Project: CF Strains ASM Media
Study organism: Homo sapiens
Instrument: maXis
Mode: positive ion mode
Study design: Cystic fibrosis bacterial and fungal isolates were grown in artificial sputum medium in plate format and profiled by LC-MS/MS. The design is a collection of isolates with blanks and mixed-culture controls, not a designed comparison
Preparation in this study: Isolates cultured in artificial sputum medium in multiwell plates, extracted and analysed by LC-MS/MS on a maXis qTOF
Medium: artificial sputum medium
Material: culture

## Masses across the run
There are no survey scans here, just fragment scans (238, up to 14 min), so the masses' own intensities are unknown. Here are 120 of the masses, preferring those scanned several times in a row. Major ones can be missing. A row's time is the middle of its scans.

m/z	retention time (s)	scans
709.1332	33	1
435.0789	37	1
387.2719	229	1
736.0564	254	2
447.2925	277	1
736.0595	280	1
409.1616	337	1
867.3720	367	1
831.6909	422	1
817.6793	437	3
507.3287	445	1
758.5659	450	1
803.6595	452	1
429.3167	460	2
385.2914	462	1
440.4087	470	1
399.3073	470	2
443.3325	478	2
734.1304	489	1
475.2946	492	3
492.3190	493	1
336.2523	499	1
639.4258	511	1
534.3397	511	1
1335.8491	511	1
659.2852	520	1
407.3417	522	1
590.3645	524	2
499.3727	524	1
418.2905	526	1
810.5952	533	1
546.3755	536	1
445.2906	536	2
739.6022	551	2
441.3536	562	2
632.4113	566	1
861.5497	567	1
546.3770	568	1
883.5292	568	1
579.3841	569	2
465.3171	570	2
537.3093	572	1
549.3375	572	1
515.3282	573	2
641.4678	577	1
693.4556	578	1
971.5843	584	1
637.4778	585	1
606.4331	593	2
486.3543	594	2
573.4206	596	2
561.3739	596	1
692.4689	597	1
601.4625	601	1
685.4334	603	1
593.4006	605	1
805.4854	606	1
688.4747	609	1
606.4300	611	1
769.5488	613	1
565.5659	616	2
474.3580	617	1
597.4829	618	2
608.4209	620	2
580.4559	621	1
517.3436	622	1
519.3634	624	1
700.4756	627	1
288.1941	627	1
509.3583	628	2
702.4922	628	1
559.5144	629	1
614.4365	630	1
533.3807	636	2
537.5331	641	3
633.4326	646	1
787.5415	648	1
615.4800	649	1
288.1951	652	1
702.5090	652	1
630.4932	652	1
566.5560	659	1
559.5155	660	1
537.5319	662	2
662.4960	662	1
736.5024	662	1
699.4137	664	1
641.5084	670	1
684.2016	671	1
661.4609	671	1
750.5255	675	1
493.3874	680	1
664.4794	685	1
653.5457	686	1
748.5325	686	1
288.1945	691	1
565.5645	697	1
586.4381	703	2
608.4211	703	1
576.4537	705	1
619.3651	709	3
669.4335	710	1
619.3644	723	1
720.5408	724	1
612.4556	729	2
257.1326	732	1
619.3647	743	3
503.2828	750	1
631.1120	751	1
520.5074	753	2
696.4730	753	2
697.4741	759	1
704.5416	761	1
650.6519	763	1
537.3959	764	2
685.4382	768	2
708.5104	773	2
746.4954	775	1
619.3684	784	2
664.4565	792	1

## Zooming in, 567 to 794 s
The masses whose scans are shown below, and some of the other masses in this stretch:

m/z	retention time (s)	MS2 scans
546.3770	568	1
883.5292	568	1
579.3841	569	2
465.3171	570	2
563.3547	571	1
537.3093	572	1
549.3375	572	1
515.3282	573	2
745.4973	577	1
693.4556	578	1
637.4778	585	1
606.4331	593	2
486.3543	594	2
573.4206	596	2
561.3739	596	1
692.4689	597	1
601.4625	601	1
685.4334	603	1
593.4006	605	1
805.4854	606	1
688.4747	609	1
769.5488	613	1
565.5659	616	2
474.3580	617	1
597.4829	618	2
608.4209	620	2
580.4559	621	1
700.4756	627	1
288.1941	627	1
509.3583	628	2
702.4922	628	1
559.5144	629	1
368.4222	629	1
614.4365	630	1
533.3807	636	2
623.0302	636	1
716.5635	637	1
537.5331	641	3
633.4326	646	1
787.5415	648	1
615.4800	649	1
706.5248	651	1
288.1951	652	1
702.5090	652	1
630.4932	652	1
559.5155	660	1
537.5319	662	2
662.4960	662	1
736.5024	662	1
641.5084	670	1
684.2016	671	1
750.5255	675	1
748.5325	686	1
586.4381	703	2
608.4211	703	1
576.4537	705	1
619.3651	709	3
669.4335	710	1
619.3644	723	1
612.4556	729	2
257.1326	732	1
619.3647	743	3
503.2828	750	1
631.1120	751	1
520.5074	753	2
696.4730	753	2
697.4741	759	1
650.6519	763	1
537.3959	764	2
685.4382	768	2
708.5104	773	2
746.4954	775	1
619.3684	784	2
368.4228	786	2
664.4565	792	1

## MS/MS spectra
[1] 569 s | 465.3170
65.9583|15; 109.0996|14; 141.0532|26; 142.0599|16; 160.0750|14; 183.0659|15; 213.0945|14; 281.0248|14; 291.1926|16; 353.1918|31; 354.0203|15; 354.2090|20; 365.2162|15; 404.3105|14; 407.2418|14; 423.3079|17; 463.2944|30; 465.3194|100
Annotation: Neutral losses: C2H2O to 423.3079. Fragments with one fitting formula: 142.0599 C5H8N3O2+.

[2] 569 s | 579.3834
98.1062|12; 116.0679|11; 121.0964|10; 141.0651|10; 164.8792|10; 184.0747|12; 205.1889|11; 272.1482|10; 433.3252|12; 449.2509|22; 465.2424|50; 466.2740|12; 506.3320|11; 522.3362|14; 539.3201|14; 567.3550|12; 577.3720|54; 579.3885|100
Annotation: Neutral losses: C6H10O4 to 433.3252. Fragments with one fitting formula: 121.0964 C4H13N2O2+.

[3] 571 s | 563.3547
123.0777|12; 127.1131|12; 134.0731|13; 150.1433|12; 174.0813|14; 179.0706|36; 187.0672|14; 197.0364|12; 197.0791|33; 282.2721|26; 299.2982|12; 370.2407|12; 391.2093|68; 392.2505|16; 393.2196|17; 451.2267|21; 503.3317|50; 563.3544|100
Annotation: Neutral losses: C2H4O2 to 503.3317. Fragments with one fitting formula: 127.1131 C8H15O+.

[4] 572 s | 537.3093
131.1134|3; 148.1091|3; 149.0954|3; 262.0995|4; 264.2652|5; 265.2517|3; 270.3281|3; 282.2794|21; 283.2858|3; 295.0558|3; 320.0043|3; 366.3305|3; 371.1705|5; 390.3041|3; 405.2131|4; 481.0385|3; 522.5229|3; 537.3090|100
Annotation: Tentative composition C31H47NaO4P+. Another ion of the same compound would help confirm this.

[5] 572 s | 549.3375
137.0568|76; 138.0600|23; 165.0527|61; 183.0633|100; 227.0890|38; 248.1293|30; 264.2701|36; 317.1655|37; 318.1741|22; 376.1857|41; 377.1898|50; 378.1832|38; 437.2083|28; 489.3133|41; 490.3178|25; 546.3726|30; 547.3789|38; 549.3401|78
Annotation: Neutral losses: C2H4O2 to 489.3133.

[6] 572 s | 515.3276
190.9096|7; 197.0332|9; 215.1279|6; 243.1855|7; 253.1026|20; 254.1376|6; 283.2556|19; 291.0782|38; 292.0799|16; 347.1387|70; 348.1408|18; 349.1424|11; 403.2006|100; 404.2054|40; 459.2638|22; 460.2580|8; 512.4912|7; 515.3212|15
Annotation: Likely formula C31H47O4P ([M+H]+, ion C31H48O4P+).
Assigned peaks: 459.2638 = C27H40O4P+ loss of C4H8 | 403.2006 = C23H32O4P+ loss of C8H16 | 347.1387 = C19H24O4P+ loss of C12H24 | 291.0782 = C15H16O4P+ | 253.1026 = C20H13+
Structure candidates for C31H47O4P [M+H]+, most likely first: CC(=O)CP(=O)(Oc1ccc(C(C)(C)C)cc1C(C)(C)C)Oc1ccc(C(C)(C)C)cc1C(C)(C)C (in silico): 6% | CC(C)(C)c1cc2c(c(C(C)(C)C)c1)OP(=O)(O)Oc1c(cc(C(C)(C)C)cc1C(C)(C)C)CCC2: 6% | not listed: 88%

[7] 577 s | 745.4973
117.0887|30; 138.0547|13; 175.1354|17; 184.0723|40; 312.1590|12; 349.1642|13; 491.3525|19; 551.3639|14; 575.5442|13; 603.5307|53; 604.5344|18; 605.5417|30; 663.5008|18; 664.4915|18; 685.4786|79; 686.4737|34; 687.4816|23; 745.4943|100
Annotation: Neutral losses: C2H4O2 to 685.4786.

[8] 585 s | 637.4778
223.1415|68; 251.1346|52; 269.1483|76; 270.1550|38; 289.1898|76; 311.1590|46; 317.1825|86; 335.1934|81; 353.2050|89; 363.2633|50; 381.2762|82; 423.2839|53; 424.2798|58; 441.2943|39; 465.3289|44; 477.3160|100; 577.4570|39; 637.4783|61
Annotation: Tentative composition C36H65N2O7+. Another ion of the same compound would help confirm this.
Assigned peaks: 637.4783 = C36H65N2O7+ precursor | 577.4570 = C34H61N2O5+ loss of C2H4O2 | 465.3289 = C26H45N2O5+ loss of C10H20O2 | 441.2943 = C23H41N2O6+ loss of C13H24O | 423.2839 = C23H39N2O5+ | 381.2762 = C21H37N2O4+ | 363.2633 = C21H35N2O3+ | 353.2050 = C18H29N2O5+ | 311.1590 = C15H23N2O5+ | 289.1898 = C17H25N2O2+ | 270.1550 = C10H24NO7+ | 269.1483 = C13H21N2O4+

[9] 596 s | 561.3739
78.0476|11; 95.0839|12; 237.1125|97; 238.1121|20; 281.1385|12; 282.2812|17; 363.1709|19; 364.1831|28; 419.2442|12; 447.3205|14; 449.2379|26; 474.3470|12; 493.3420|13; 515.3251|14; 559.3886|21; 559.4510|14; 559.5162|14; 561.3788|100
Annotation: Ranked ion formulas (unconfirmed): C28H53N2O9+, score 0.08.

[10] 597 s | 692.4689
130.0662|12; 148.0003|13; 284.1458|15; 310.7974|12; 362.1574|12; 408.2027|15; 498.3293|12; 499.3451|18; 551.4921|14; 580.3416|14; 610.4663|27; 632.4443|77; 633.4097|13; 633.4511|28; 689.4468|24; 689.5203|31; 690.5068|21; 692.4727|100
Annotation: Neutral losses: C2H4O2 to 632.4443. Fragments with one fitting formula: 130.0662 C9H8N+.

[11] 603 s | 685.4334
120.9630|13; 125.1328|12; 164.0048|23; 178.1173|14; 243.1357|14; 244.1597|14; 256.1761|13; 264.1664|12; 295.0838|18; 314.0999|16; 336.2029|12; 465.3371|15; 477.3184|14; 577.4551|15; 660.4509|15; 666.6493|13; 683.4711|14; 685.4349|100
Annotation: Tentative composition C42H63NaO4P+. Another ion of the same compound would help confirm this.

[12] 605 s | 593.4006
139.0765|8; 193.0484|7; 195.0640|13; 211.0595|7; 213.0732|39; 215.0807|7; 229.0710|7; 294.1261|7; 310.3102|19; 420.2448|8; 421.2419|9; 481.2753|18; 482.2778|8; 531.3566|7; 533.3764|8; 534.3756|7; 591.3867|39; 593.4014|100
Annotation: Tentative composition C32H58NaO8+. This scan alone may not settle the call.

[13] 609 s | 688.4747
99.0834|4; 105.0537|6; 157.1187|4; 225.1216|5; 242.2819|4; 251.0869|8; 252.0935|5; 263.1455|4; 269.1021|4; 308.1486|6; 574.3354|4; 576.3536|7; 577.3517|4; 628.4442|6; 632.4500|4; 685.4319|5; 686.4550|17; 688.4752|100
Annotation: Fragments with one fitting formula: 105.0537 C4H9O3+.

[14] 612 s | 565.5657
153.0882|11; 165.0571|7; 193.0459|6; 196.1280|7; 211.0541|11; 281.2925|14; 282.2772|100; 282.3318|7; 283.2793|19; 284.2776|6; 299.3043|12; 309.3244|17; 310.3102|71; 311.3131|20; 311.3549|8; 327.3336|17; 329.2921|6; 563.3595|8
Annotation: [M+H]+ of C36H72N2O2; a weak lead is N-[2-(hexadecanoylamino)ethyl]octadecanamide, CCCCCCCCCCCCCCCCCC(=O)NCCNC(=O)CCCCCCCCCCCCCCC or something close to it. This scan alone may not settle the call.
Assigned peaks: 310.3102 = C20H40NO+ | 309.3244 = C20H41N2+ | 299.3043 = C18H39N2O+ | 282.2772 = C18H36NO+

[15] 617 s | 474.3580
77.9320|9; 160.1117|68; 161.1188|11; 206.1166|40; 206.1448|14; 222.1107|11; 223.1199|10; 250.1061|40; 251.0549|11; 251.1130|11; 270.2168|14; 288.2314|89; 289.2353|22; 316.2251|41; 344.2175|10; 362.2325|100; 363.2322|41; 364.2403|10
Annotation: Tentative composition C29H48NO4+. Class: Piperidines.
Assigned peaks: 362.2325 = C21H32NO4+ loss of C8H16 | 316.2251 = C20H30NO2+ loss of C9H18O2 | 288.2314 = C19H30NO+ loss of C10H18O3 | 250.1061 = C13H16NO4+ | 222.1107 = C12H16NO3+ | 206.1166 = C12H16NO2+ | 160.1117 = C11H14N+

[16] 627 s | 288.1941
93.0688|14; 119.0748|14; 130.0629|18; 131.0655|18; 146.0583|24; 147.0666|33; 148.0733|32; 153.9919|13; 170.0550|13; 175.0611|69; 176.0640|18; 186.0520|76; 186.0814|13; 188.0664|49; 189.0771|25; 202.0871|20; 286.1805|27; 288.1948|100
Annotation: Tentative composition C18H26NO2+. Some main peaks are unassigned, so the spectrum may be mixed.

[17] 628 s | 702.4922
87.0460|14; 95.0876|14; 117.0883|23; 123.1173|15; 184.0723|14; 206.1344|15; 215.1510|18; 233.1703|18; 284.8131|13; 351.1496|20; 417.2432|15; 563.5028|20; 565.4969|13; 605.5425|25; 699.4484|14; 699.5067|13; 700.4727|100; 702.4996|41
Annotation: Tentative composition C41H68NO8+. This scan alone may not settle the call.

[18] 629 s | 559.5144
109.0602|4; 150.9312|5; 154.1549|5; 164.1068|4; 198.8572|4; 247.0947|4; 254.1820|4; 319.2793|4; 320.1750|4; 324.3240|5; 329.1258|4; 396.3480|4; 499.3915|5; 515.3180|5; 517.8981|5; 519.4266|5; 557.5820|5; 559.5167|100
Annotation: Composition C34H68N2NaO2+; not identified further. Another ion of the same compound would help confirm this.

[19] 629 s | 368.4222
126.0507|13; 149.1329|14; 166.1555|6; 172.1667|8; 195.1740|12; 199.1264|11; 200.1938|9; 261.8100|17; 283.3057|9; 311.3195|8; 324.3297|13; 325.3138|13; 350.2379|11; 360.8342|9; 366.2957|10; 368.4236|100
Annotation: Tentative composition C25H54N+. This scan alone may not settle the call.

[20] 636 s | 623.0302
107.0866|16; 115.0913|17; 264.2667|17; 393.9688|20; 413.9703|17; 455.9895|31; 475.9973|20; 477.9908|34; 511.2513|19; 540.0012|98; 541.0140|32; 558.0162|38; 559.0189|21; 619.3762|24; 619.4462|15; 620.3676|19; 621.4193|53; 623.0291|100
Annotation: Fragments with one fitting formula: 107.0866 C8H11+.

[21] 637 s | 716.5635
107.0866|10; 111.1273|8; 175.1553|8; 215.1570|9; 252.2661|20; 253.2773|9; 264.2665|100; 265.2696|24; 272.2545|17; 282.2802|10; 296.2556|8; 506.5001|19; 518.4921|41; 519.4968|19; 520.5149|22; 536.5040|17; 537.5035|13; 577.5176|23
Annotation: Likely formula C40H77NO9 ([M+H]+, ion C40H78NO9+).
Assigned peaks: 577.5176 = C37H69O4+ loss of C3H9NO5 | 537.5035 = C38H65O+ | 536.5040 = C34H66NO3+ loss of C6H12O6 | 518.4921 = C34H64NO2+ loss of C6H14O7 | 282.2802 = C18H36NO+ | 264.2665 = C18H34N+ | 107.0866 = C8H11+

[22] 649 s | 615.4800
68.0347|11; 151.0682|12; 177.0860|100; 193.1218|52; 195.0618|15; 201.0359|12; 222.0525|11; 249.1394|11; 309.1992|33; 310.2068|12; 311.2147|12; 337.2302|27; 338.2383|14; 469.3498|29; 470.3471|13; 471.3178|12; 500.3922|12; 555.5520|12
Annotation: Unassigned.

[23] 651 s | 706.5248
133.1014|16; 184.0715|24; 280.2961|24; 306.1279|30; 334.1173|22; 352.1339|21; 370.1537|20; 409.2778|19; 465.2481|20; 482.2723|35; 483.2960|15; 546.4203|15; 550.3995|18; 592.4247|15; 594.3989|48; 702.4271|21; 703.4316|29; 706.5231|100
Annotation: Fragments with one fitting formula: 133.1014 C10H13+.

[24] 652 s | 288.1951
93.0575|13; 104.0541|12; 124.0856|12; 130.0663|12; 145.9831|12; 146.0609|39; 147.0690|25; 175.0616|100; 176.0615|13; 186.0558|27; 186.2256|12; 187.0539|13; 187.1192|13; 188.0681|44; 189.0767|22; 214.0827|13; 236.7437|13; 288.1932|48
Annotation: Composition C18H26NO2+; not identified further.

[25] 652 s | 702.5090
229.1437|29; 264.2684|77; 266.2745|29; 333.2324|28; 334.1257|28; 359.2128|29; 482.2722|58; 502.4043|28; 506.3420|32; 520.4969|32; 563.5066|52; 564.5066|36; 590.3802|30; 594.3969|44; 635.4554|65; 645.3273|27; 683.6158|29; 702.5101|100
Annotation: Likely the lipid PC 30:2 (C38H72NO8P, [M+H]+). This scan alone may not settle the call.
Assigned peaks: 702.5101 = C38H73NO8P+ precursor | 590.3802 = C30H57NO8P+ loss of C8H16 | 563.5066 = C36H67O4+ loss of C2H6NO4P | 502.4043 = C28H57NO4P+ | 264.2684 = C18H34N+ | 229.1437 = C12H21O4+

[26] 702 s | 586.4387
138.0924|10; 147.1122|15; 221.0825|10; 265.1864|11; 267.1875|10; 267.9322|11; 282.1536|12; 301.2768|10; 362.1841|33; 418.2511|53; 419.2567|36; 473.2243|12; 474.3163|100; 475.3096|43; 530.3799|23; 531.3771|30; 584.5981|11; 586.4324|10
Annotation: Tentative composition C38H56N3O2+. This scan alone may not settle the call. Some main peaks are unassigned, so the spectrum may be mixed.

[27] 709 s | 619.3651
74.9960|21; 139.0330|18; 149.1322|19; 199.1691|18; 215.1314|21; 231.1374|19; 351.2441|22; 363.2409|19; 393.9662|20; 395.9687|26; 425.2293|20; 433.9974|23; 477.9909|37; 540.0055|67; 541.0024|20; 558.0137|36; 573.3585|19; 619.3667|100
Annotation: Neutral losses: CH2O2 to 573.3585. Fragments with one fitting formula: 149.1322 C11H17+.

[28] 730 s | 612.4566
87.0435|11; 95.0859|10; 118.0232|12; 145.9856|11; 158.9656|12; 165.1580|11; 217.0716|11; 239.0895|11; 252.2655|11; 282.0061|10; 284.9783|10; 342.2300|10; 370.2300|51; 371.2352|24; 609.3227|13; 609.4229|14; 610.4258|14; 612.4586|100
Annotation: Fragments with one fitting formula: 95.0859 C7H11+, 87.0435 C4H7O2+.

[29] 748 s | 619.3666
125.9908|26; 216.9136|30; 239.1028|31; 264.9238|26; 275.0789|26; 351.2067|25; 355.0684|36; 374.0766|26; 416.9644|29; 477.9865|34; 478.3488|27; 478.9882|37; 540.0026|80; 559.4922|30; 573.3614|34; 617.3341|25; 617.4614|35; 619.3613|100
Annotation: Neutral losses: CH2O2 to 573.3614, C2H8NO4P to 478.3488.

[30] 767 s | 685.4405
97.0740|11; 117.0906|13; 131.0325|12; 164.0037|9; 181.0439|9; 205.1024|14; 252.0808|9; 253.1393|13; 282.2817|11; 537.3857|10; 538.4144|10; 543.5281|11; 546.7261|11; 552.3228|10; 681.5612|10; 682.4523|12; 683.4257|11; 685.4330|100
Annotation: Tentative composition C42H63NaO4P+. Another ion of the same compound would help confirm this.

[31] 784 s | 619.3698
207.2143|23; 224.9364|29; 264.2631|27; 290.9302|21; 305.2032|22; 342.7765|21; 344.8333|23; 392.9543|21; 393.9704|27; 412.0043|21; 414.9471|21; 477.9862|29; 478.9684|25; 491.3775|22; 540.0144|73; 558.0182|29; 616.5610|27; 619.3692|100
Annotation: Unassigned.

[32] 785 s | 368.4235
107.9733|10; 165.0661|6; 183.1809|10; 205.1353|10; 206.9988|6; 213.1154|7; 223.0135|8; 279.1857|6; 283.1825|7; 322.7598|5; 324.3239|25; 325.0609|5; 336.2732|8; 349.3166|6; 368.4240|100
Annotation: Tentative composition C25H54N+. This scan alone may not settle the call.

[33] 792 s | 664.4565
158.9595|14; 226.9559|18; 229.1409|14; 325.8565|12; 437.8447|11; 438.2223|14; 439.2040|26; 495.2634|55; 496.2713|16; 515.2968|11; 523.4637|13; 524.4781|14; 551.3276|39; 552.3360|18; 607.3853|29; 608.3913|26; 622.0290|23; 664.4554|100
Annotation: Neutral losses: C4H8 to 608.3913.

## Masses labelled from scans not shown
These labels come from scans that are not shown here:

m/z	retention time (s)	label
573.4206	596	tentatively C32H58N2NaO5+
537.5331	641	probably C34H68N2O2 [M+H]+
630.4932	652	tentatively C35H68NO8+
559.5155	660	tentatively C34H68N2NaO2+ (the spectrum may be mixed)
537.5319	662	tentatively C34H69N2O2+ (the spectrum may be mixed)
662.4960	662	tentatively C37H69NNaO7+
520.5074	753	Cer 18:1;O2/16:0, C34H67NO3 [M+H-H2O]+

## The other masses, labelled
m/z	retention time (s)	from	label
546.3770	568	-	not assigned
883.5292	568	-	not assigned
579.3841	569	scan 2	not assigned
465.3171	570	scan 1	not assigned
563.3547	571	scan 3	not assigned
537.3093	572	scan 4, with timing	probably [M+Na]+ of the molecule that gives 515.3282 (C31H47O4P)
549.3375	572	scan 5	not assigned
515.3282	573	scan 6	probably C31H47O4P [M+H]+
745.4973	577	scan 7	not assigned
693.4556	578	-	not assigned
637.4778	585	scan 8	tentatively C36H65N2O7+
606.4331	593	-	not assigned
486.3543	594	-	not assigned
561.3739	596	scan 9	not assigned
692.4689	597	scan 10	not assigned
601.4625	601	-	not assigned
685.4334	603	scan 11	tentatively C42H63NaO4P+
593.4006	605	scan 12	tentatively C32H58NaO8+
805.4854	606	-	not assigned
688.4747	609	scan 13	not assigned
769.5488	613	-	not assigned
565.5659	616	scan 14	tentatively N-[2-(hexadecanoylamino)ethyl]octadecanamide or an isomer, C36H72N2O2 [M+H]+, usually a lab contaminant
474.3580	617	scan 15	tentatively C29H48NO4+
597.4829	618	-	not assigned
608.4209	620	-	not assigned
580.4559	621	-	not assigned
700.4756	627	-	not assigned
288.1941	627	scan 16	tentatively C18H26NO2+ (the spectrum may be mixed)
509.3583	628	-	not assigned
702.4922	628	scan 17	tentatively C41H68NO8+
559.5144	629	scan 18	probably C34H68N2NaO2+
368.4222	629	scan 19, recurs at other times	tentatively C25H54N+ (perhaps background, or a peak's tail)
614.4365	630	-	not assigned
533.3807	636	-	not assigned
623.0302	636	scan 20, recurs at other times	not assigned (perhaps background, or a peak's tail)
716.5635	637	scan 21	probably C40H77NO9 [M+H]+
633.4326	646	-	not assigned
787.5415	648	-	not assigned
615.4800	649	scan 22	not assigned
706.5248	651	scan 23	not assigned
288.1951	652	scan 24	probably C18H26NO2+
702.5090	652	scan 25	likely PC 30:2, C38H72NO8P [M+H]+
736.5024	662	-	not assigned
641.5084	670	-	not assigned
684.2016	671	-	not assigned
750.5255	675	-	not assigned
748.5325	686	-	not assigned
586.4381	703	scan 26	tentatively C38H56N3O2+ (the spectrum may be mixed)
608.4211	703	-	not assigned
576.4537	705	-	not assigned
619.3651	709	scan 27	not assigned
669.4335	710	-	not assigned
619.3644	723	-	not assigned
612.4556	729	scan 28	not assigned
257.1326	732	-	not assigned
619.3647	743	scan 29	not assigned
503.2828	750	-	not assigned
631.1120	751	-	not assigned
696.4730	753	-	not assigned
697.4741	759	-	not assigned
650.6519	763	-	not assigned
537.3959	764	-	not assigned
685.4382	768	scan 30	tentatively C42H63NaO4P+
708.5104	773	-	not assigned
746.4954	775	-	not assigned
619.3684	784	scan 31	not assigned
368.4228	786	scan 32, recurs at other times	tentatively C25H54N+ (perhaps background, or a peak's tail)
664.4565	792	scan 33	not assigned

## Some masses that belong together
- At 573 s, 2 masses probably come from one molecule, C31H47O4P: 515.3282 [M+H]+ and 537.3093 [M+Na]+.